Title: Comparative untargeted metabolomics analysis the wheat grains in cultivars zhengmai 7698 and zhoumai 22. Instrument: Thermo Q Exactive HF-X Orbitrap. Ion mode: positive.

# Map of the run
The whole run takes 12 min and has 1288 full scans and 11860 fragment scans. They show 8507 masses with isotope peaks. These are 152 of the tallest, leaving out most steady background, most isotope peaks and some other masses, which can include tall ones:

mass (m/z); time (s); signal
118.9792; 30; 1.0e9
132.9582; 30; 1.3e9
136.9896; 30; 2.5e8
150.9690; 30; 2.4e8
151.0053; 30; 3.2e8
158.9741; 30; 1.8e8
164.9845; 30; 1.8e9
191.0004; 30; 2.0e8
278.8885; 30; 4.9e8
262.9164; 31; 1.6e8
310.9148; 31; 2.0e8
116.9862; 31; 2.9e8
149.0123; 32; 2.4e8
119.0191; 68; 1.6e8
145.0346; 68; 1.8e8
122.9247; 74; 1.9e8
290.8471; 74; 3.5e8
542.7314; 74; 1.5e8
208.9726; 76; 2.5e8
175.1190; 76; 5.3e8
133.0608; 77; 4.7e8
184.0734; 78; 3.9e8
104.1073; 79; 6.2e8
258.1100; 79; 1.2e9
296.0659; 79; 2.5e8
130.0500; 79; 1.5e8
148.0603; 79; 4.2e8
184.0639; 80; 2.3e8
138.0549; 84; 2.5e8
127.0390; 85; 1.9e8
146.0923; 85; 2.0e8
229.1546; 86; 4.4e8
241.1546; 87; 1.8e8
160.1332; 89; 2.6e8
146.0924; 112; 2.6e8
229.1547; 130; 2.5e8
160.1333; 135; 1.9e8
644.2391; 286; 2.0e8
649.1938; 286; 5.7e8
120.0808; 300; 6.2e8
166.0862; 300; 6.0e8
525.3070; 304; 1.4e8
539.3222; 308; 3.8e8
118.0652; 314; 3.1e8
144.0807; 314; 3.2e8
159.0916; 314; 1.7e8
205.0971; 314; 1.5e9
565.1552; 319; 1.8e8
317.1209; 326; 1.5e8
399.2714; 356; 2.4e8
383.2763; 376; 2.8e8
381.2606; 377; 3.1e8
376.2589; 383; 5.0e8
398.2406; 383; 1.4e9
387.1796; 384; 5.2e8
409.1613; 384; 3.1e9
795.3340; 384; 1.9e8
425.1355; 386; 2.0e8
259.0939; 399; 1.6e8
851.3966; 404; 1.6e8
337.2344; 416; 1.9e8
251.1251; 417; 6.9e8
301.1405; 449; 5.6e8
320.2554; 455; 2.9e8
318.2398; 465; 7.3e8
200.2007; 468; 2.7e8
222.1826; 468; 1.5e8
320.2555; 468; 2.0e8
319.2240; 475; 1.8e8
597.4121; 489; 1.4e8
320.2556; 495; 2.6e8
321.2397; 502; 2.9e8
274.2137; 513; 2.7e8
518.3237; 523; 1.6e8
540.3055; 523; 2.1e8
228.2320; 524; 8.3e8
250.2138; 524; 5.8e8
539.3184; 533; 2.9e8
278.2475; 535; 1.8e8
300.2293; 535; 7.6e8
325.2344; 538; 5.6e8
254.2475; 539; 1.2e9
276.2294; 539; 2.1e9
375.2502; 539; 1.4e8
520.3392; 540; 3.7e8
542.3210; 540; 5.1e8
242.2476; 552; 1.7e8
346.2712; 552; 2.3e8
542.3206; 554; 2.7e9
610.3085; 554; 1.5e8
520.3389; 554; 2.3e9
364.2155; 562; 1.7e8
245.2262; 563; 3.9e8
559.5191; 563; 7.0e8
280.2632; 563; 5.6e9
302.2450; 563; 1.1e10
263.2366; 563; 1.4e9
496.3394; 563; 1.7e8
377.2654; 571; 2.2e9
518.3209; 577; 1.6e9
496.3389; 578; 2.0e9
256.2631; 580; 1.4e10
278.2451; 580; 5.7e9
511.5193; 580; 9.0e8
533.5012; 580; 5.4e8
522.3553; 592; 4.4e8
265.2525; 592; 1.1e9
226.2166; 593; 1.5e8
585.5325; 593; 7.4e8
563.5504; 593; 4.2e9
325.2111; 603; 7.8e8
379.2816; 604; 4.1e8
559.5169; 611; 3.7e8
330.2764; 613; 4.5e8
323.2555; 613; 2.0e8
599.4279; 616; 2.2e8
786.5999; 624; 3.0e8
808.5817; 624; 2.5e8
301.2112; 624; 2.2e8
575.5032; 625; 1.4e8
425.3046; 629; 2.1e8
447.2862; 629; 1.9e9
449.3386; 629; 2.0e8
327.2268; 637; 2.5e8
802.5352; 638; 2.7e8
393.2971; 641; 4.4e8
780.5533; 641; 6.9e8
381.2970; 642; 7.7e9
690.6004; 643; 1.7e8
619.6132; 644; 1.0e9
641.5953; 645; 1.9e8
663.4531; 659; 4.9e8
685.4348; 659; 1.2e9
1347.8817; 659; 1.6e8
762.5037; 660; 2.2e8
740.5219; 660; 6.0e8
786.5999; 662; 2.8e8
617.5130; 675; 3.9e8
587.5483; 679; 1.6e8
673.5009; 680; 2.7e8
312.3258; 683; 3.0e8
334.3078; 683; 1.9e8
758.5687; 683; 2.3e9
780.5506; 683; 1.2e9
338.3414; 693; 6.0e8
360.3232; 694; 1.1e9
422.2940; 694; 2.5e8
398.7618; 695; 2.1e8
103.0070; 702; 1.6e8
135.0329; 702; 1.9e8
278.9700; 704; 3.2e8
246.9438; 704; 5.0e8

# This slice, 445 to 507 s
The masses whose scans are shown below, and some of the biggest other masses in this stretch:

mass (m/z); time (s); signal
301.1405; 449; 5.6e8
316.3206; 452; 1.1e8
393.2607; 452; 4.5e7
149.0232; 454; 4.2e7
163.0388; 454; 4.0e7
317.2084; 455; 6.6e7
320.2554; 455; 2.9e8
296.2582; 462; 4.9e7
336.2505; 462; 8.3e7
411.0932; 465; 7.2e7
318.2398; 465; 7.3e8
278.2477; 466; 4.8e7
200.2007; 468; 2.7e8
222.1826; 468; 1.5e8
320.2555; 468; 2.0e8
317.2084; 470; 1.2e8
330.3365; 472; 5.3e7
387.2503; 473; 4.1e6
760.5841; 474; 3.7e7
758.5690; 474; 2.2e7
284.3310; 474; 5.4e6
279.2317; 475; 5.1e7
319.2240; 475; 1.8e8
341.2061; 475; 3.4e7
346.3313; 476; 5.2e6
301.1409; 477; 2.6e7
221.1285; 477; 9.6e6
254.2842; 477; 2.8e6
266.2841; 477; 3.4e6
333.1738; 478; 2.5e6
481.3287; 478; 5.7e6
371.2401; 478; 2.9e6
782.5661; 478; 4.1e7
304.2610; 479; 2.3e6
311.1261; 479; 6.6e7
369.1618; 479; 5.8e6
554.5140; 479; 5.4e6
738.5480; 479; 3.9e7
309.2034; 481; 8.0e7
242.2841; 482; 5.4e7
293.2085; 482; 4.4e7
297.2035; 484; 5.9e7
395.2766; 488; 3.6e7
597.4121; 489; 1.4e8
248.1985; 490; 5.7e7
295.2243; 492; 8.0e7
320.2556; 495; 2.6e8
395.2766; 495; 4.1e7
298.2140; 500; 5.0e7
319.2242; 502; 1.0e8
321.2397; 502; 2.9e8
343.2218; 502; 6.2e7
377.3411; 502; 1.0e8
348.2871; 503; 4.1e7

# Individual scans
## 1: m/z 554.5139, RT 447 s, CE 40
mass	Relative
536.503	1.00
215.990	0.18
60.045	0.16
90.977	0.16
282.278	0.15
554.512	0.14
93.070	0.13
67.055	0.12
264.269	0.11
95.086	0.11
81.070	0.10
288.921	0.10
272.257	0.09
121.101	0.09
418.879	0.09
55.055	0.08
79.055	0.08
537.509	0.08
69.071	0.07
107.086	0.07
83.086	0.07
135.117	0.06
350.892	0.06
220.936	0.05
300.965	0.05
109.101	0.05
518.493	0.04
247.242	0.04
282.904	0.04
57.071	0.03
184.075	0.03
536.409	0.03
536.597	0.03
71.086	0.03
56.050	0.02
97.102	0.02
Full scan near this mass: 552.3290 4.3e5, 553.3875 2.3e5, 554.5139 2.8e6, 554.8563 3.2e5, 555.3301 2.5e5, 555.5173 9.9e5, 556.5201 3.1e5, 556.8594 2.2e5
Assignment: Probably Cer 34:1;O3, C34H67NO4, as [M+H]+.
Peak formulas, by exact mass:
  m/z 554.512 C34H68NO4+ (precursor)
  m/z 536.503 C34H66NO3+ (H2O lost)
  m/z 518.493 C34H64NO2+ (2 H2O lost)
  m/z 264.269 C18H34N+
  m/z 135.117 C10H15+
  m/z 121.101 C9H13+
  m/z 109.101 C8H13+
  m/z 107.086 C8H11+
  m/z 95.086 C7H11+
  m/z 93.070 C7H9+
  m/z 83.086 C6H11+
  m/z 81.070 C6H9+
  m/z 79.055 C6H7+
  m/z 69.071 C5H9+
  m/z 67.055 C5H7+
  m/z 60.045 C2H6NO+
  m/z 55.055 C4H7+

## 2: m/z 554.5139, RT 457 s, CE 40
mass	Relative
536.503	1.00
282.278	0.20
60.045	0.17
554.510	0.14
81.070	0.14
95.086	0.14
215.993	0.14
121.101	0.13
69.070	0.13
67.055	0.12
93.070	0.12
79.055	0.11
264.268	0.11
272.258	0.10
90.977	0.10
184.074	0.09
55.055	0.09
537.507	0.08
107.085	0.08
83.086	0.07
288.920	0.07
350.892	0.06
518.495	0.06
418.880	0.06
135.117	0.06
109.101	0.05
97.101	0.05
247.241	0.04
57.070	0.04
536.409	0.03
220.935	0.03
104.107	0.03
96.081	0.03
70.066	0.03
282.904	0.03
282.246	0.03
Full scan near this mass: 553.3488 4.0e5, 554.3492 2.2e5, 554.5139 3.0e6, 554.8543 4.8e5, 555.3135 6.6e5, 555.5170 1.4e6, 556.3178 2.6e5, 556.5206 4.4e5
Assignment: Ion formula C34H68NO4+; adduct and structure open.

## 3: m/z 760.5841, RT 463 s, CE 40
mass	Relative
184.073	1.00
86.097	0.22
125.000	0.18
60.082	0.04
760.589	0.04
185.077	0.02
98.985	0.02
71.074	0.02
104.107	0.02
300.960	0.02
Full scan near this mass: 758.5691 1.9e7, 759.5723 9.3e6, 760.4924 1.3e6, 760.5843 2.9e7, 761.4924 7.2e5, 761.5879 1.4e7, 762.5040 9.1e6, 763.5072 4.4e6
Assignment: Lipid: PC 34:1 (C42H82NO8P, [M+H]+).
Peak formulas, by exact mass:
  m/z 760.589 C42H83NO8P+ (precursor)
  m/z 184.073 C5H15NO4P+
  m/z 125.000 C2H6O4P+
  m/z 86.097 C5H12N+

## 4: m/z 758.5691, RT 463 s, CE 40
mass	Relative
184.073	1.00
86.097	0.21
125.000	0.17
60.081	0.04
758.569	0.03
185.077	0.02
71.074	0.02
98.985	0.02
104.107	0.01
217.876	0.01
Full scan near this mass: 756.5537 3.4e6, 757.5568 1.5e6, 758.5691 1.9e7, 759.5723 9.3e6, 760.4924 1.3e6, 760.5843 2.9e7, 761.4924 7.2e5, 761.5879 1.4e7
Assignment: Level 3: PC 34:2 | C42H80NO8P | [M+H]+. Only the total of carbons and double bonds is known.
Peak formulas, by exact mass:
  m/z 758.569 C42H81NO8P+ (precursor)
  m/z 184.073 C5H15NO4P+
  m/z 125.000 C2H6O4P+
  m/z 86.097 C5H12N+
  m/z 60.081 C3H10N+

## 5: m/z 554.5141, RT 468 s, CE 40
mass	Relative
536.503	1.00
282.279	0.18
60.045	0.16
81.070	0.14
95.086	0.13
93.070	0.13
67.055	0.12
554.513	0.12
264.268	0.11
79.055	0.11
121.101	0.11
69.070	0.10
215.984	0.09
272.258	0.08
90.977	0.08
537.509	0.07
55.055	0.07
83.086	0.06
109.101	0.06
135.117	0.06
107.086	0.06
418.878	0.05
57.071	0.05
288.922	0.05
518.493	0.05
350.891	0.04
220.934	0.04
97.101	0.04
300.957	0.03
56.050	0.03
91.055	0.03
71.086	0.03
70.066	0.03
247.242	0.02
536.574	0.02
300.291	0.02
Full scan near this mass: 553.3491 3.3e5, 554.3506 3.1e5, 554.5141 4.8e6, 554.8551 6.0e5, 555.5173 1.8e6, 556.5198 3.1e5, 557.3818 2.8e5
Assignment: Ion formula C34H68NO4+; adduct and structure open.
Peak formulas, by exact mass:
  m/z 554.513 C34H68NO4+ (precursor)
  m/z 536.503 C34H66NO3+ (H2O lost)
  m/z 518.493 C34H64NO2+ (2 H2O lost)
  m/z 282.279 C18H36NO+
  m/z 272.258 C16H34NO2+
  m/z 264.268 C18H34N+
  m/z 135.117 C10H15+
  m/z 121.101 C9H13+
  m/z 109.101 C8H13+
  m/z 107.086 C8H11+
  m/z 95.086 C7H11+
  m/z 93.070 C7H9+
  m/z 83.086 C6H11+
  m/z 81.070 C6H9+
  m/z 79.055 C6H7+
  m/z 69.070 C5H9+
  m/z 67.055 C5H7+
  m/z 60.045 C2H6NO+
  m/z 57.071 C4H9+
  m/z 55.055 C4H7+

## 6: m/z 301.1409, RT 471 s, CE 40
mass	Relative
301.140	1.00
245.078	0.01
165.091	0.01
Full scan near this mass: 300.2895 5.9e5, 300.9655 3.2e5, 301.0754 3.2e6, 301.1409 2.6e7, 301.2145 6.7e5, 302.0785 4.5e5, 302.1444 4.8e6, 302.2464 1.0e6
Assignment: Ion C16H22NaO4+, likely [M+Na]+ of C16H22O4; structure open. A better scan would help confirm this.
Peak formulas, by exact mass:
  m/z 301.140 C16H22NaO4+ (precursor)
  m/z 245.078 C12H14NaO4+ (C4H8 lost)
  m/z 165.091 C10H13O2+

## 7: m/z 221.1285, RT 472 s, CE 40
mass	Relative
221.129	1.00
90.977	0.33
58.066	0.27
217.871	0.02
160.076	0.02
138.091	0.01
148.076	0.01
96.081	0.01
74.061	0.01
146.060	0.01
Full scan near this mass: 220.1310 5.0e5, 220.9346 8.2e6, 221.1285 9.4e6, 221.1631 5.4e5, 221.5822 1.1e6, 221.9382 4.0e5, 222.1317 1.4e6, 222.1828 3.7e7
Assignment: Ion formula C12H17N2O2+; adduct and structure open. The spectrum may be mixed.

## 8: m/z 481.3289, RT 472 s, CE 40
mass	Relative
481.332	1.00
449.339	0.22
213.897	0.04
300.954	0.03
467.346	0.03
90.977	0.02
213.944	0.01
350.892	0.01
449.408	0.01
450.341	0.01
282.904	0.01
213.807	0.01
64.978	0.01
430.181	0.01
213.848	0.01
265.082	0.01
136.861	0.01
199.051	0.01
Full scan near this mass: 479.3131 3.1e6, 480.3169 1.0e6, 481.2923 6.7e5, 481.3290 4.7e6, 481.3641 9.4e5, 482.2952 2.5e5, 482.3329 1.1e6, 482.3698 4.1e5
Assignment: Tentative formulas, best first: C24H50O7P+, score 0.08. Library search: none.

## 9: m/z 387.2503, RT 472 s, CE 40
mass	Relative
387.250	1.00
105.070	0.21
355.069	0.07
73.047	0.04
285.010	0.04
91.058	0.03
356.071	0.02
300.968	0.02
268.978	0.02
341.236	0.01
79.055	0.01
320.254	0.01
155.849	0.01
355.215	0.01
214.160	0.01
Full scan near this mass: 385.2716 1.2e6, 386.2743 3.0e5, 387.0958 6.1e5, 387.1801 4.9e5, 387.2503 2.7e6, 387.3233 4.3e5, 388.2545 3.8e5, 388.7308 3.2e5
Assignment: Ion formula C22H36NaO4+; adduct and structure open. Another ion of the same compound would help confirm this.
Peak formulas, by exact mass:
  m/z 387.250 C22H36NaO4+ (precursor)
  m/z 105.070 C8H9+
  m/z 79.055 C6H7+

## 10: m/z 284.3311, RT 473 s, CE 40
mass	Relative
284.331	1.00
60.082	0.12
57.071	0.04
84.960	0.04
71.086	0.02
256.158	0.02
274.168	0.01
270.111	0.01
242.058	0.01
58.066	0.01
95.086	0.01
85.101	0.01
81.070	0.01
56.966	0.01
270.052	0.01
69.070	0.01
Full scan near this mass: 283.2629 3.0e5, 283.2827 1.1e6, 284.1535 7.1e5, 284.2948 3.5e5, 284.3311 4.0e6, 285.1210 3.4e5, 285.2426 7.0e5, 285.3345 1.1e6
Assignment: Ion formula C19H42N+; adduct and structure open.
Peak formulas, by exact mass:
  m/z 284.331 C19H42N+ (precursor)
  m/z 85.101 C6H13+
  m/z 71.086 C5H11+
  m/z 69.070 C5H9+
  m/z 60.082 C3H10N+
  m/z 58.066 C3H8N+
  m/z 57.071 C4H9+

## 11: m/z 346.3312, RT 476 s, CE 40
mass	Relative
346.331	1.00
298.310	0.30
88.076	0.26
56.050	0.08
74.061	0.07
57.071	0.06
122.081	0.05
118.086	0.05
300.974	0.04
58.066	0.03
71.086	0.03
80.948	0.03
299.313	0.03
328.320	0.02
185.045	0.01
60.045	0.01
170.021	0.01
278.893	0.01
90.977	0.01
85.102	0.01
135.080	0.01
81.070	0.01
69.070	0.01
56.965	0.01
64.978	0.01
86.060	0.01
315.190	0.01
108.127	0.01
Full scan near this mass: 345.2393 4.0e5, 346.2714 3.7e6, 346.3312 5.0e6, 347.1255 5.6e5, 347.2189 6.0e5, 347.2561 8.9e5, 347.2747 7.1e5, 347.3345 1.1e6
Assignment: Ion formula C20H44NO3+; adduct and structure open.
Peak formulas, by exact mass:
  m/z 346.331 C20H44NO3+ (precursor)
  m/z 298.310 C19H40NO+ (CH4O2 lost)
  m/z 122.081 C4H12NO3+
  m/z 118.086 C5H12NO2+
  m/z 88.076 C4H10NO+
  m/z 74.061 C3H8NO+
  m/z 71.086 C5H11+
  m/z 58.066 C3H8N+
  m/z 57.071 C4H9+
  m/z 56.050 C3H6N+

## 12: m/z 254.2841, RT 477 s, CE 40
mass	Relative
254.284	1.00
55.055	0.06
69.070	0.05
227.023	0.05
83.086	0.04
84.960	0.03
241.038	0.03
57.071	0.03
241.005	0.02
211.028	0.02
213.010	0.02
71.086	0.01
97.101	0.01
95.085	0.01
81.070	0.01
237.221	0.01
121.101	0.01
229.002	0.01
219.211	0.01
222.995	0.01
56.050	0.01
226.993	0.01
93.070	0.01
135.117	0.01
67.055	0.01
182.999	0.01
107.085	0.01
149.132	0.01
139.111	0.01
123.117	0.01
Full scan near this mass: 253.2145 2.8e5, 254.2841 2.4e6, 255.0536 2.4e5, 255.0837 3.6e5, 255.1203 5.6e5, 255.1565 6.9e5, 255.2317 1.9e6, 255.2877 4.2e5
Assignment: Ion C17H36N+, likely [M+H]+ of C17H35N; structure open.

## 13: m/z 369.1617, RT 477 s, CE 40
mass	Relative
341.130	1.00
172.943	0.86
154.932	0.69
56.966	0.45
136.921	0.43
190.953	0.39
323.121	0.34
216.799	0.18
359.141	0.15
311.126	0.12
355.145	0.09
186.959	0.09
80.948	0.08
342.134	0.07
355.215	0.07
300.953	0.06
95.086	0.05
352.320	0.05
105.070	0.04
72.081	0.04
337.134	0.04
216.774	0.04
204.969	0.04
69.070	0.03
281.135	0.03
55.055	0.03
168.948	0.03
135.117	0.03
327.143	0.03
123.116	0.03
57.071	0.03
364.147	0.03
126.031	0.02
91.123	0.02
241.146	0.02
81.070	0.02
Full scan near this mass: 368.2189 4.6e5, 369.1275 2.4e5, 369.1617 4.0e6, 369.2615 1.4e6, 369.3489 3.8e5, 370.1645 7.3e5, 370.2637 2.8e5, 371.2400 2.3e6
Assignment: Precursor loses C2H4 to 341.130, C2H6O to 323.121. No confident formula. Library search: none.

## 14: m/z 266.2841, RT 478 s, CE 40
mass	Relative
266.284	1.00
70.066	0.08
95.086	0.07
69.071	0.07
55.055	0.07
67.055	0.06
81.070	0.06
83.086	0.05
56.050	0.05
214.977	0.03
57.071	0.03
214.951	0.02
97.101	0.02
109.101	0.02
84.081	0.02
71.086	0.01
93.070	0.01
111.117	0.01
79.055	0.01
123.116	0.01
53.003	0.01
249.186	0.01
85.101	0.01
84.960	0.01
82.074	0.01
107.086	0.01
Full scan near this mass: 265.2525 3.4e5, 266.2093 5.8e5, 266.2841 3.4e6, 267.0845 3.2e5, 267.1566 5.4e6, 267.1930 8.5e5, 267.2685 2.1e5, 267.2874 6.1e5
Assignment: Ion formula C18H36N+; adduct and structure open.
Peak formulas, by exact mass:
  m/z 266.284 C18H36N+ (precursor)
  m/z 123.116 C9H15+
  m/z 111.117 C8H15+
  m/z 109.101 C8H13+
  m/z 107.086 C8H11+
  m/z 97.101 C7H13+
  m/z 95.086 C7H11+
  m/z 93.070 C7H9+
  m/z 85.101 C6H13+
  m/z 84.081 C5H10N+
  m/z 83.086 C6H11+
  m/z 81.070 C6H9+
  m/z 79.055 C6H7+
  m/z 71.086 C5H11+
  m/z 70.066 C4H8N+
  m/z 69.071 C5H9+
  m/z 67.055 C5H7+
  m/z 57.071 C4H9+
  m/z 56.050 C3H6N+
  m/z 55.055 C4H7+

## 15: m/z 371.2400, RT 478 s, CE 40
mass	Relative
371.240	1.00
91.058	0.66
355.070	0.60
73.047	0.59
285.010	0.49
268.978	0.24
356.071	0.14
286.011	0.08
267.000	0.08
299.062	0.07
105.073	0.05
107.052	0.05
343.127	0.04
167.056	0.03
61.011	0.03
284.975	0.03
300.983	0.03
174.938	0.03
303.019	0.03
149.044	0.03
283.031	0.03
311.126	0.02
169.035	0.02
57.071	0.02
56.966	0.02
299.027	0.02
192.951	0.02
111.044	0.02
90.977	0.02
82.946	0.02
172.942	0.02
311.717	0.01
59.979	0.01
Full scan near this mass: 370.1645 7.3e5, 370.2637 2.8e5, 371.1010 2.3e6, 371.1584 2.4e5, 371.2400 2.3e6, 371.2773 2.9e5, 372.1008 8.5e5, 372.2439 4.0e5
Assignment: Likely siloxane background ion. The spectrum may be mixed.

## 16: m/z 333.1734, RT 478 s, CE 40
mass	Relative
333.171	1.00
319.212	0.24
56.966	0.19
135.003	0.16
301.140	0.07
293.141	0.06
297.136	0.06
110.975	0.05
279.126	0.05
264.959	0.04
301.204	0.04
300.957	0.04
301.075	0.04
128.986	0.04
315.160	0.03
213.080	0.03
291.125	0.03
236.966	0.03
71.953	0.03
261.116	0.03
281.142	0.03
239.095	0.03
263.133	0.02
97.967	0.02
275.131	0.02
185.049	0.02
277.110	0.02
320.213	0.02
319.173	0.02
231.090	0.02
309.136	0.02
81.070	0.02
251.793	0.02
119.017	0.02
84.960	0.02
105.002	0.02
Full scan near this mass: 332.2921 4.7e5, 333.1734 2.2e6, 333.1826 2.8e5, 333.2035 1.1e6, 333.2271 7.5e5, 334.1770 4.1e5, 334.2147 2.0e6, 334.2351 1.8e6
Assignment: Likely calcium adduct ion: CaC15H32NO2Cl+. The spectrum may be mixed.

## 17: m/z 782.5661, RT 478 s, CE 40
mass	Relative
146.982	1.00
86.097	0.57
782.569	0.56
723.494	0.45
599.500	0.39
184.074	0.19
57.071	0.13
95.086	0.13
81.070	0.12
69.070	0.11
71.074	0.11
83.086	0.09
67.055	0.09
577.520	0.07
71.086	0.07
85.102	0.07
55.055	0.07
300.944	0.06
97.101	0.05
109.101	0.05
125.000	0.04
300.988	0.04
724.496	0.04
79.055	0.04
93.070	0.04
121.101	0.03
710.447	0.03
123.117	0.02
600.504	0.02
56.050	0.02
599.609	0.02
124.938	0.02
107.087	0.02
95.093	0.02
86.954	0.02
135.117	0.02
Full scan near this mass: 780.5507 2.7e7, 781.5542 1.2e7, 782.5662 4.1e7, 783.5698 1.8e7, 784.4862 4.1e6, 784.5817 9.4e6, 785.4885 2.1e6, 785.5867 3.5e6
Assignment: Best ion formula, uncertain: C42H82NNaO8P+.
Peak formulas, by exact mass:
  m/z 782.569 C42H82NNaO8P+ (precursor)
  m/z 723.494 C39H73NaO8P+ (C3H9N lost)
  m/z 599.500 C37H68NaO4+
  m/z 146.982 C2H5NaO4P+
  m/z 109.101 C8H13+
  m/z 97.101 C7H13+
  m/z 95.086 C7H11+
  m/z 86.097 C5H12N+
  m/z 85.102 C6H13+
  m/z 83.086 C6H11+
  m/z 81.070 C6H9+
  m/z 71.086 C5H11+
  m/z 69.070 C5H9+
  m/z 67.055 C5H7+
  m/z 57.071 C4H9+
  m/z 55.055 C4H7+

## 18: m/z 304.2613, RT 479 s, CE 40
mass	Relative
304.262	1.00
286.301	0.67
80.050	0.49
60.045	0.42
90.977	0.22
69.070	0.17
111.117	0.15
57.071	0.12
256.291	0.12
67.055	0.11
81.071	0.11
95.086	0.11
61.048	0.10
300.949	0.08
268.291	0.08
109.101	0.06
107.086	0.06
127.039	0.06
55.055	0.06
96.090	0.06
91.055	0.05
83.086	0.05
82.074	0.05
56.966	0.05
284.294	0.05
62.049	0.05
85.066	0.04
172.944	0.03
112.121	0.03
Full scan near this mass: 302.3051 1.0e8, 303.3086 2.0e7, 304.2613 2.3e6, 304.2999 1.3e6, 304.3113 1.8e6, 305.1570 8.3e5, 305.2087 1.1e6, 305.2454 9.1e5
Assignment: Low-mass fragments fit 111.117 C8H15+, 109.101 C8H13+, 95.086 C7H11+, 91.055 C7H7+, 85.066 C5H9O+, 83.086 C6H11+, 81.071 C6H9+, 80.050 C5H6N+, 69.070 C5H9+, 67.055 C5H7+, 60.045 C2H6NO+, 57.071 C4H9+, 55.055 C4H7+. No confident formula. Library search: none. The spectrum may be mixed.

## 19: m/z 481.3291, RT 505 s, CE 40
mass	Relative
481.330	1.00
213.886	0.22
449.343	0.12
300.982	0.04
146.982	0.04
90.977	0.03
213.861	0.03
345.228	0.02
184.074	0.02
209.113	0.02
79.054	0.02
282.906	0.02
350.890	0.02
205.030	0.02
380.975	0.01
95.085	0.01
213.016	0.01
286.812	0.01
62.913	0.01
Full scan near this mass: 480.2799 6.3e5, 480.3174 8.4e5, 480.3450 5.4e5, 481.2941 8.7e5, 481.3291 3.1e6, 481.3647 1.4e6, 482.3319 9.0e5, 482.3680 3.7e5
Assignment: Low-mass fragments fit 95.085 C7H11+, 79.054 C6H7+. No confident formula. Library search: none.

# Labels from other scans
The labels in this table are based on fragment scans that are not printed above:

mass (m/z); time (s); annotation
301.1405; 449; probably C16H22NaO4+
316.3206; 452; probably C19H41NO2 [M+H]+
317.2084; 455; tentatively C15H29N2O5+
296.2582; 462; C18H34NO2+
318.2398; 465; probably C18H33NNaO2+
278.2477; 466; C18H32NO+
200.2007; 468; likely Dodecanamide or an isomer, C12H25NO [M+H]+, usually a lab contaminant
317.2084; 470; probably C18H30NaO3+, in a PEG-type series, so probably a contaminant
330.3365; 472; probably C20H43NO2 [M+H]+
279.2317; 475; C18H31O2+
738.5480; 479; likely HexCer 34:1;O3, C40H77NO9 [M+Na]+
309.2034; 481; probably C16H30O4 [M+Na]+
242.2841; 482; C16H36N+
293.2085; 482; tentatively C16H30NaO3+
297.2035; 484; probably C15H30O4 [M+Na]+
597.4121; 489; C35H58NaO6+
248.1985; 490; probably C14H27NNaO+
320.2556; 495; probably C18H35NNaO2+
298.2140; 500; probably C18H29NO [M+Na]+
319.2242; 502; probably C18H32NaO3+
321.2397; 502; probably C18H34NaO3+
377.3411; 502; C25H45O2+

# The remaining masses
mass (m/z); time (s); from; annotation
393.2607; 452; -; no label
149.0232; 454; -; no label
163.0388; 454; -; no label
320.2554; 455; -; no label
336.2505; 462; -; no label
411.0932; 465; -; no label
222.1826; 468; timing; probably [M+Na]+ of the molecule that gives 200.2007 (likely Dodecanamide or an isomer), usually a lab contaminant
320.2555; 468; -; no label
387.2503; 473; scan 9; probably C22H36NaO4+
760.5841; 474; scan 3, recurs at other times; PC 34:1, C42H82NO8P [M+H]+ (perhaps background, or a peak's tail)
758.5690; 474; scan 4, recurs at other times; PC 34:2, C42H80NO8P [M+H]+ (perhaps background, or a peak's tail)
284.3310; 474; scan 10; C19H42N+
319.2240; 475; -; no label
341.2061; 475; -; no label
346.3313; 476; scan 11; C20H44NO3+
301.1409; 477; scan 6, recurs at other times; probably C16H22O4 [M+Na]+ (perhaps background, or a peak's tail)
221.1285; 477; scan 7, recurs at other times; probably C12H17N2O2+ (the spectrum may be mixed) (perhaps background, or a peak's tail)
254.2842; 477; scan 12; probably C17H35N [M+H]+
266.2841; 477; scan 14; C18H36N+
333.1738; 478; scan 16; probably a calcium adduct ion
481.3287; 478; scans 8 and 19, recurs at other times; no label (perhaps background, or a peak's tail)
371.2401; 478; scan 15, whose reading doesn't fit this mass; no label
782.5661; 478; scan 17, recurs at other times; tentatively C42H82NNaO8P+ (perhaps background, or a peak's tail)
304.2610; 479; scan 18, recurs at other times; no label (perhaps background, or a peak's tail)
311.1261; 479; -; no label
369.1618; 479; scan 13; no label
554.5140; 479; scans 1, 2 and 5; likely Cer 34:1;O3, C34H67NO4 [M+H]+
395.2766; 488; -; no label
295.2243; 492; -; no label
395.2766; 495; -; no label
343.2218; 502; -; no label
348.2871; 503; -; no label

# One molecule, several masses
- At 468 s, 2 masses probably come from one molecule, likely Dodecanamide or an isomer (C12H25NO), usually a lab contaminant: 200.2007 [M+H]+ and 222.1826 [M+Na]+.